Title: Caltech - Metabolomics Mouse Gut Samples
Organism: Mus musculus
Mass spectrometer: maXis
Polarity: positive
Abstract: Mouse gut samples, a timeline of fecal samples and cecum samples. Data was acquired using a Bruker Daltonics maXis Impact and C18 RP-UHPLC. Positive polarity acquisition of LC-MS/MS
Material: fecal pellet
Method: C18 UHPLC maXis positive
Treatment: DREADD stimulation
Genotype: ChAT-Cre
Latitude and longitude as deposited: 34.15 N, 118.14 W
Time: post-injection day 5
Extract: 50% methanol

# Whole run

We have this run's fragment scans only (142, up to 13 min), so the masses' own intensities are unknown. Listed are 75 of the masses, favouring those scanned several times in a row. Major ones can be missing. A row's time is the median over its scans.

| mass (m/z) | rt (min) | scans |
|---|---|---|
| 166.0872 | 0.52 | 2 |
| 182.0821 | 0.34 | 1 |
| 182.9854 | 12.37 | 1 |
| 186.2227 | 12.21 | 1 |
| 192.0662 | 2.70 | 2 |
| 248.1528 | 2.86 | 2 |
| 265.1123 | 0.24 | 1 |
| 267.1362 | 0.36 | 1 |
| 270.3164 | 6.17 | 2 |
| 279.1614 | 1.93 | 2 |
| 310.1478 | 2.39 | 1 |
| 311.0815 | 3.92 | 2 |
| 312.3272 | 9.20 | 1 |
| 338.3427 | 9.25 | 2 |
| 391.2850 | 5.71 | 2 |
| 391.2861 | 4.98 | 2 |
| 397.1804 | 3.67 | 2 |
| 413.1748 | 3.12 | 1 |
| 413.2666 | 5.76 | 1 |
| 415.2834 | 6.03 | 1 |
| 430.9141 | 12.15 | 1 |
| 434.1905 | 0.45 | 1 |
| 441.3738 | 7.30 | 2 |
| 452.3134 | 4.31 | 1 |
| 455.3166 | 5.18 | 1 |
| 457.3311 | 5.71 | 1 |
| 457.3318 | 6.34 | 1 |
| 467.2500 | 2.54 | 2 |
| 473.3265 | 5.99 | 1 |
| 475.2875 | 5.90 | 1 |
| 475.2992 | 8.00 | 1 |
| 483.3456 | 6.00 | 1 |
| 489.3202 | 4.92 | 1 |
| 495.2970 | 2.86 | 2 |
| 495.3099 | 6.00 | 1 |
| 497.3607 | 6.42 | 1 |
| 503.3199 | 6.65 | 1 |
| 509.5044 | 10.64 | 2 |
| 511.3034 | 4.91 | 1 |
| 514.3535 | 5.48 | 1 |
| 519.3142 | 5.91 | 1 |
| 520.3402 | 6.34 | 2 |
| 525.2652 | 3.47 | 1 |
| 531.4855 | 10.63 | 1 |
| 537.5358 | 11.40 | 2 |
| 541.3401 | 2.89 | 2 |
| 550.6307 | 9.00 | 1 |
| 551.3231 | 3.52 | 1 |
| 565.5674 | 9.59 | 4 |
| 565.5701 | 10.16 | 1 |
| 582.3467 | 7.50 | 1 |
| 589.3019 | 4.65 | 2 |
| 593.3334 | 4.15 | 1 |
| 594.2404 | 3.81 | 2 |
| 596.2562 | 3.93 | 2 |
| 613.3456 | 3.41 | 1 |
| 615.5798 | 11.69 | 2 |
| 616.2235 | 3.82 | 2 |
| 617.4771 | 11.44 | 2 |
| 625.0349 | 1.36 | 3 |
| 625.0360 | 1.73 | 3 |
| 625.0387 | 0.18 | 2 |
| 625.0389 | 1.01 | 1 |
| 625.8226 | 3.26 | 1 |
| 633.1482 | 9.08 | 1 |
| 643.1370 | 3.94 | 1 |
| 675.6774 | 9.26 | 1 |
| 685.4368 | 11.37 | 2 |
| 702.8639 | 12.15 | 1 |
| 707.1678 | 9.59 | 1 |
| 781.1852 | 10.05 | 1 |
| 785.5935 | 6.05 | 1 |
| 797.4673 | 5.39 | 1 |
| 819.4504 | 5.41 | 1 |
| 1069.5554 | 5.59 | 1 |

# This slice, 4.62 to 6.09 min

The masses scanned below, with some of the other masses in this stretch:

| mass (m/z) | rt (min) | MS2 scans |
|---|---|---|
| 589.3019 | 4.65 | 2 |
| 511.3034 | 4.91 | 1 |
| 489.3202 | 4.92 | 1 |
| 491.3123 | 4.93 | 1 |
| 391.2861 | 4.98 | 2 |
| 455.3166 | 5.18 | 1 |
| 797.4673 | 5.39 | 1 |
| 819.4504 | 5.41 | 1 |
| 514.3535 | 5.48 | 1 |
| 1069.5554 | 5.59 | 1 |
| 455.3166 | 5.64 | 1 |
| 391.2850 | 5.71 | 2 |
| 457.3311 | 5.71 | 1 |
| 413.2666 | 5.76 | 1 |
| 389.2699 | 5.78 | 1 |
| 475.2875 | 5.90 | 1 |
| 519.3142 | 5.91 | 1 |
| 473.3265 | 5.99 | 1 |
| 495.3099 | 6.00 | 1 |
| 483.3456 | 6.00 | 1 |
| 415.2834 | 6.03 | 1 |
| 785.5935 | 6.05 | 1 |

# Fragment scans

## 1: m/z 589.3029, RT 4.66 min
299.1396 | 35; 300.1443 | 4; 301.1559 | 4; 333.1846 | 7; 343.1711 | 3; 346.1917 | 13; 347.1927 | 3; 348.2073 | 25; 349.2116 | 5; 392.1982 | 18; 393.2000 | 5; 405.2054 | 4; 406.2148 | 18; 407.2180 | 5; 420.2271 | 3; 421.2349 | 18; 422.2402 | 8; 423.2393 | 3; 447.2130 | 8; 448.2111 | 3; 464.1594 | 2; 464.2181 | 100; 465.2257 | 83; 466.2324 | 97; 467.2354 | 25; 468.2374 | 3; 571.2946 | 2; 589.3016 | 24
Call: Ion C33H41N4O6+, likely [M+H]+ of C33H40N4O6; structure open.
Fragment ions:
m/z 299.1396 C17H19N2O3+
m/z 301.1559 C17H21N2O3+
m/z 346.1917 C22H24N3O+
m/z 348.2073 C22H26N3O+
m/z 392.1982 C23H26N3O3+ (loss of C10H15NO3)
m/z 406.2148 C24H28N3O3+ (loss of C9H13NO3)
m/z 421.2349 C22H33N2O6+ (loss of C11H8N2)
m/z 464.2181 C26H30N3O5+ (loss of C7H11NO)
m/z 465.2257 C26H31N3O5+•
m/z 589.3016 C33H41N4O6+ (precursor)
Candidates for C33H40N4O6 [M+H]+, with the chance of each:
CC=C1C(=CC2=NC(=Cc3[nH]c(CC4NC(=O)C(CC)=C4C)c(C)c3CCC(=O)O)C(CCC(=O)O)=C2C)NC(=O)C1C (in silico) (0.13)
other (0.87)

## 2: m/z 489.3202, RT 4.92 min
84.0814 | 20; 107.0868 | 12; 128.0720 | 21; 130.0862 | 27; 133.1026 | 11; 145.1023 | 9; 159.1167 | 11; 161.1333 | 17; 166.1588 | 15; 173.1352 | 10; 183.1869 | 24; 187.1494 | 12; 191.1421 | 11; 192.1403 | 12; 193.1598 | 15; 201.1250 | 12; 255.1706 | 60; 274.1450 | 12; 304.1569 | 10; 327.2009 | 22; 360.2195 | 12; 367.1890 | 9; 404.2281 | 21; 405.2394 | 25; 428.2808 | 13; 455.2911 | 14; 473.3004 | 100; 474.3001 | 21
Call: Fragments with one fitting formula: 161.1333 C12H17+, 84.0814 C5H10N+.

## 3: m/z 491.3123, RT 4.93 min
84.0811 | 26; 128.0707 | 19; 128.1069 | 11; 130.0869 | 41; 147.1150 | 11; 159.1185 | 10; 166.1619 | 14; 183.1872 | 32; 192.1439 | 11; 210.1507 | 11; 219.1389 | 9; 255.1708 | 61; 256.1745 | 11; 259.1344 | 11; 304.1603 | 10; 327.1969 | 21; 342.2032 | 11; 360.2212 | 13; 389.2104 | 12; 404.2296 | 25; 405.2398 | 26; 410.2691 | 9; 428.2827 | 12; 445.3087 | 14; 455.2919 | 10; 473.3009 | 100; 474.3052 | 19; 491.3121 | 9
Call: Ion formula probably C27H43N2O6+.
Fragment ions:
m/z 84.0811 C5H10N+
m/z 128.0707 C6H10NO2+
m/z 128.1069 C7H14NO+
m/z 130.0869 C6H12NO2+
m/z 219.1389 C14H19O2+
m/z 255.1708 C13H23N2O3+
m/z 259.1344 C16H19O3+
m/z 327.1969 C21H27O3+ (loss of C6H16N2O3)
m/z 360.2212 C24H28N2O+•
m/z 405.2398 C22H33N2O5+ (loss of C5H10O)
m/z 410.2691 C26H36NO3+
m/z 445.3087 C26H41N2O4+ (loss of CH2O2)
m/z 455.2919 C27H39N2O4+ (loss of 2 H2O)
m/z 473.3009 C27H41N2O5+ (loss of H2O)
m/z 491.3121 C27H43N2O6+ (precursor)

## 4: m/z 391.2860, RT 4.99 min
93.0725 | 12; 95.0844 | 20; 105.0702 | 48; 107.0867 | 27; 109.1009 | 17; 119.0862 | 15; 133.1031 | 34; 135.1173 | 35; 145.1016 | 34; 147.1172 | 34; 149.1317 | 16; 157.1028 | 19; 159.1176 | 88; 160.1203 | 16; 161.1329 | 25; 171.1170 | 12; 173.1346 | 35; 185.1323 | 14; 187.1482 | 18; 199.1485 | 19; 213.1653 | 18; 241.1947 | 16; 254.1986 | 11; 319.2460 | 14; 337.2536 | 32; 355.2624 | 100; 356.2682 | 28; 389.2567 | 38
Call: Ion C24H39O4+, likely [M+H]+ of C24H38O4; structure open. Likely class: Steroids and steroid derivatives.
Fragment ions:
m/z 105.0702 C8H9+
m/z 107.0867 C8H11+
m/z 109.1009 C8H13+
m/z 119.0862 C9H11+
m/z 135.1173 C10H15+
m/z 145.1016 C11H13+
m/z 147.1172 C11H15+
m/z 159.1176 C12H15+
m/z 161.1329 C12H17+
m/z 171.1170 C13H15+
m/z 185.1323 C14H17+
m/z 187.1482 C14H19+
m/z 199.1485 C15H19+ (loss of C9H20O4)
m/z 213.1653 C16H21+ (loss of C8H18O4)
m/z 337.2536 C24H33O+ (loss of 3 H2O)
Candidates for C24H38O4 [M+H]+, with the chance of each:
3beta,7beta-Dihydroxychol-5-en-24-oic Acid, CC(CCC(=O)O)C1CCC2C3C(O)C=C4CC(O)CCC4(C)C3CCC12C (0.06)
CC(CCC(=O)O)C1CCC2C3CC(=O)C4CC(O)CCC4(C)C3CCC12C (0.06)
other (0.88)

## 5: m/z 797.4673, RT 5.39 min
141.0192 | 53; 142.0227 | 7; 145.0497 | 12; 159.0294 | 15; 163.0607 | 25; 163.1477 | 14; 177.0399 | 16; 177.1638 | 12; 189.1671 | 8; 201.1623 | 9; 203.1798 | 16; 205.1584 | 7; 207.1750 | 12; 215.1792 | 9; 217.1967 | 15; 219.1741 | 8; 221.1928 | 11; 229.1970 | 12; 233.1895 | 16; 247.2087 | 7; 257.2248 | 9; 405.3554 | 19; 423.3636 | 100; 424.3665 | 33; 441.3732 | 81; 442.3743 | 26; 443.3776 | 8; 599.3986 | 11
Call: [M+H]+ of C42H68O14; a weak lead is Soyasaponin III, CC1(C)CC(O)C2(C)CCC3(C)C(=CCC4C5(C)CCC(OC6OC(C(=O)O)C(O)C(O)C6OC6OC(CO)C(O)C(O)C6O)C(C)(CO)C5CCC43C)C2C1 or something close to it. Likely class: Prenol lipids.
Fragment ions:
m/z 141.0192 C6H5O4+
m/z 145.0497 C6H9O4+
m/z 159.0294 C6H7O5+
m/z 163.0607 C6H11O5+
m/z 163.1477 C12H19+
m/z 177.0399 C6H9O6+
m/z 177.1638 C13H21+
m/z 203.1798 C15H23+
m/z 205.1584 C14H21O+
m/z 207.1750 C14H23O+
m/z 215.1792 C16H23+
m/z 217.1967 C16H25+
m/z 219.1741 C15H23O+
m/z 423.3636 C30H47O+
m/z 441.3732 C30H49O2+
m/z 599.3986 C36H55O7+ (loss of C6H14O7)

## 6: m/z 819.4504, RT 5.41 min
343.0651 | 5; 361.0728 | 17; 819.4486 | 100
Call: Comes out with scan 5, and together they fit one molecule, C42H68O14, as [M+H]+ there and [M+Na]+ here. [M+Na]+ of C42H68O14; a weak lead is Soyasaponin III, CC1(C)CC(O)C2(C)CCC3(C)C(=CCC4C5(C)CCC(OC6OC(C(=O)O)C(O)C(O)C6OC6OC(CO)C(O)C(O)C6O)C(C)(CO)C5CCC43C)C2C1 or something close to it. This scan alone may not settle the call.
Fragment ions:
m/z 343.0651 C12H16NaO10+
m/z 361.0728 C21H13O6+
m/z 819.4486 C42H68NaO14+ (precursor)
Candidates for C42H68O14 [M+Na]+, with the chance of each:
Soyasaponin III, CC1(C)CC(O)C2(C)CCC3(C)C(=CCC4C5(C)CCC(OC6OC(C(=O)O)C(O)C(O)C6OC6OC(CO)C(O)C(O)C6O)C(C)(CO)C5CCC43C)C2C1 (0.34)
CC1(C)CC2C3=CCC4C5(C)CCC(OC6OC(C(=O)O)C(O)C(O)C6OC6OC(CO)C(O)C(O)C6O)C(C)(CO)C5CCC4(C)C3(C)CCC2(C)CC1O (0.08)
CC1(C)CCC2(CO)C(O)CC3(C)C(=CCC4C5(C)CCC(OC6OC(C(=O)O)C(O)C(O)C6OC6OC(CO)C(O)C(O)C6O)C(C)(C)C5CCC43C)C2C1 (0.04)
CC1(C)CCC2(C(=O)O)CCC3(C)C(CCC4C5(C)CCCC(C)(OC6OC(C(=O)O)C(O)C(O)C6OC6OC(CO)C(O)C(O)C6O)C5CCC43C)C2(C)C1 (0.03)
other (0.51)

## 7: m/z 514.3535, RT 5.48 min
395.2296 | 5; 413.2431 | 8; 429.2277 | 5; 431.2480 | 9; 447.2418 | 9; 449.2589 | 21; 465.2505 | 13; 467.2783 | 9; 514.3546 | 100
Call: Ion formula probably C31H48NO5+. This ion alone may not settle the call.

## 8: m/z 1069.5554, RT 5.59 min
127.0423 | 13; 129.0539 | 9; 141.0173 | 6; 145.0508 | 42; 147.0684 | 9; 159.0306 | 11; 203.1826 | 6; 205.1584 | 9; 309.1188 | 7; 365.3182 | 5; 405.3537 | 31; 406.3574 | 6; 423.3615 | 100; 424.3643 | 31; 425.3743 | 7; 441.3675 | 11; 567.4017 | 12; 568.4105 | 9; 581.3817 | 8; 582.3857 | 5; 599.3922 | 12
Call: Ion formula probably C54H85O21+. This ion alone may not settle the call.

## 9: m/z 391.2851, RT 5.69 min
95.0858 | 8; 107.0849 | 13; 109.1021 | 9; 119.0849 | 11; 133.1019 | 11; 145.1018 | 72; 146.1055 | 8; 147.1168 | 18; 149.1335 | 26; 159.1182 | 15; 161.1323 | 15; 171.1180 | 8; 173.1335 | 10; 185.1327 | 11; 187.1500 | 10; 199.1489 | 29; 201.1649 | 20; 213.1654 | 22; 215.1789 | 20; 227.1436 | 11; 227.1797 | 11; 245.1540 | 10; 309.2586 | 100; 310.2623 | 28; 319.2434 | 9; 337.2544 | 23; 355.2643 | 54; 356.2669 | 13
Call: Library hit: 12-Ketolithocholic acid; C24H38O4; [M+H]+; CC(CCC(=O)O)C1CCC2C3CCC4CC(O)CCC4(C)C3CC(=O)C12C. A positional isomer or stereoisomer could give the same spectrum.
Fragment ions:
m/z 95.0858 C7H11+
m/z 107.0849 C8H11+
m/z 109.1021 C8H13+
m/z 133.1019 C10H13+
m/z 145.1018 C11H13+
m/z 147.1168 C11H15+
m/z 149.1335 C11H17+
m/z 159.1182 C12H15+
m/z 161.1323 C12H17+
m/z 171.1180 C13H15+
m/z 173.1335 C13H17+
m/z 185.1327 C14H17+
m/z 199.1489 C15H19+ (loss of C9H20O4)
m/z 201.1649 C15H21+ (loss of C9H18O4)
m/z 213.1654 C16H21+ (loss of C8H18O4)
m/z 227.1797 C17H23+ (loss of C7H16O4)
m/z 245.1540 C16H21O2+ (loss of C8H18O2)
m/z 309.2586 C23H33+
m/z 319.2434 C24H31+
m/z 337.2544 C24H33O+ (loss of 3 H2O)
m/z 355.2643 C24H35O2+ (loss of 2 H2O)

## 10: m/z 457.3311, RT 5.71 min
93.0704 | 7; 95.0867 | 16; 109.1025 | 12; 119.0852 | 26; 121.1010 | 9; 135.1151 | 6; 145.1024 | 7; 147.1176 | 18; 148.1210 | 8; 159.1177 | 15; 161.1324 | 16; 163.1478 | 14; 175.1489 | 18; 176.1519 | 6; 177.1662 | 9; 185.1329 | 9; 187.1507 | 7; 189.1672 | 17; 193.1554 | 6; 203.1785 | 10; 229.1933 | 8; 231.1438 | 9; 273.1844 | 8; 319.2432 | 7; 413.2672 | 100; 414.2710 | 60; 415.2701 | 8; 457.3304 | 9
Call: Ion formula probably C29H45O4+. This spectrum alone may not be enough to confirm it.

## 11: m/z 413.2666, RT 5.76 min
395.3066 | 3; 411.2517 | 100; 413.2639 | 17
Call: Elutes with scan 9, and the two masses fit one molecule, C24H38O4, as [M+H]+ there and [M+Na]+ here. The ion is then C24H38NaO4+.

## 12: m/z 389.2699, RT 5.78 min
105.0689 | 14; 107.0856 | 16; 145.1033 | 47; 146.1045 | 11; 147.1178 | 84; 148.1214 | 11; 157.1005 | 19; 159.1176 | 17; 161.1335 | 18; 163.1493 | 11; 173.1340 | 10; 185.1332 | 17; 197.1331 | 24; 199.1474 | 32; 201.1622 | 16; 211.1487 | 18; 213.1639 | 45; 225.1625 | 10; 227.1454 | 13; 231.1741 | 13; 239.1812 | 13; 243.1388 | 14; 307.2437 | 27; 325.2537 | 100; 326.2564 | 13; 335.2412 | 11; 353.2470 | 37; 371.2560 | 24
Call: [M+H]+ of C24H36O4; best candidate, uncertain: 3,12-Diketocholanic acid, CC(CCC(=O)O)C1CCC2C3CCC4CC(=O)CCC4(C)C3CC(=O)C12C. Likely class: Steroids and steroid derivatives.
Fragment ions:
m/z 107.0856 C8H11+
m/z 147.1178 C11H15+
m/z 159.1176 C12H15+
m/z 161.1335 C12H17+
m/z 163.1493 C12H19+
m/z 173.1340 C13H17+
m/z 185.1332 C14H17+
m/z 197.1331 C15H17+ (loss of C9H20O4)
m/z 211.1487 C16H19+ (loss of C8H18O4)
m/z 213.1639 C16H21+ (loss of C8H16O4)
m/z 231.1741 C16H23O+ (loss of C8H14O3)
m/z 239.1812 C18H23+ (loss of C6H14O4)
m/z 243.1388 C16H19O2+ (loss of C8H18O2)
m/z 307.2437 C23H31+
m/z 325.2537 C23H33O+ (loss of CH2O2 + H2O)
Candidates for C24H36O4 [M+H]+, with the chance of each:
3,12-Diketocholanic acid, CC(CCC(=O)O)C1CCC2C3CCC4CC(=O)CCC4(C)C3CC(=O)C12C (0.67)
7,12-Dioxo-5beta-cholan-24-oic acid, CC(CCC(=O)O)C1CCC2C3C(=O)CC4CCCCC4(C)C3CC(=O)C12C (0.03)
other (0.30)

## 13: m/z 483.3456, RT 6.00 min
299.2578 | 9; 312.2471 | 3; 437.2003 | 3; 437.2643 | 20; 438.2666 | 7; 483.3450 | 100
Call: Composition C29H48NaO4+; not identified further. This ion alone may not settle the call.

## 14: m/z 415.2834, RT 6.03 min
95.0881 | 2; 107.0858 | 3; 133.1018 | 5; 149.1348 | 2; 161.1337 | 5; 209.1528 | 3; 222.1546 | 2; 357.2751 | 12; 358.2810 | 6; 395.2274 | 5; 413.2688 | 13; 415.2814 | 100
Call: Composition C24H40NaO4+; not identified further. This scan alone may not settle the call.

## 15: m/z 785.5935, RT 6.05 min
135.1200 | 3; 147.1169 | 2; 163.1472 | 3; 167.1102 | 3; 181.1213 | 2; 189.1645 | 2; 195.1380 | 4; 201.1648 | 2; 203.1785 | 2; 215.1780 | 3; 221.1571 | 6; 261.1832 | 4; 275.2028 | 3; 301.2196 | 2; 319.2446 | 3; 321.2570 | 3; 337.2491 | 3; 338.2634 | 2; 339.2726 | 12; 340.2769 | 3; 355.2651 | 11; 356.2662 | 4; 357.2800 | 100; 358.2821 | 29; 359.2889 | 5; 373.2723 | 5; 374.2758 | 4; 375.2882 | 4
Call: Composition C48H81O8+; not identified further. This scan alone may not settle the call.
Fragment ions:
m/z 195.1380 C12H19O2+
m/z 355.2651 C24H35O2+
m/z 357.2800 C24H37O2+

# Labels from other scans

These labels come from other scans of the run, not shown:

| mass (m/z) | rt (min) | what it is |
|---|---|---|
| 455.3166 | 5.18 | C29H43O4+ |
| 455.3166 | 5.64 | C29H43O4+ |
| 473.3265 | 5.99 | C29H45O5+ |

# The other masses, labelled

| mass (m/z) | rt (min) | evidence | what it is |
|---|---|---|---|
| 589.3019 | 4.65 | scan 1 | probably C33H40N4O6 [M+H]+ |
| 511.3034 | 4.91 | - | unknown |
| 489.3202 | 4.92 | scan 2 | unknown |
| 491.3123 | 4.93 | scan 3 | tentatively C27H43N2O6+ |
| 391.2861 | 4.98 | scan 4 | probably C24H38O4 [M+H]+ |
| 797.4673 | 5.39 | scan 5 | tentatively Soyasaponin III or an isomer, C42H68O14 [M+H]+ |
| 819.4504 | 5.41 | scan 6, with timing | probably [M+Na]+ of the molecule that gives 797.4673 (tentatively Soyasaponin III or an isomer) |
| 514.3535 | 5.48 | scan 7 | tentatively C31H48NO5+ |
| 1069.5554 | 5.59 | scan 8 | tentatively C54H85O21+ |
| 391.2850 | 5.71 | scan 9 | putatively 12-Ketolithocholic acid, C24H38O4 [M+H]+ |
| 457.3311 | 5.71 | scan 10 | tentatively C29H45O4+ |
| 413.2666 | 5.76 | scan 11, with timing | probably [M+Na]+ of the molecule that gives 391.2850 (putatively 12-Ketolithocholic acid) |
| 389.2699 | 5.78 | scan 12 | tentatively 3,12-Diketocholanic acid, C24H36O4 [M+H]+ |
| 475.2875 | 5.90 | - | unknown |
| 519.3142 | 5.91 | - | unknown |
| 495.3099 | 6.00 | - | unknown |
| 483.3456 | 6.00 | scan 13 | probably C29H48NaO4+ |
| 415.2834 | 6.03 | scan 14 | probably C24H40NaO4+ |
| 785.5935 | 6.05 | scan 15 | probably C48H81O8+ |

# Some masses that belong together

- At 5.39 min, 2 masses probably come from one molecule, tentatively Soyasaponin III or an isomer (C42H68O14): 797.4673 [M+H]+ and 819.4504 [M+Na]+.
- At 5.71 min, 2 masses probably come from one molecule, putatively 12-Ketolithocholic acid (C24H38O4): 391.2850 [M+H]+ and 413.2666 [M+Na]+.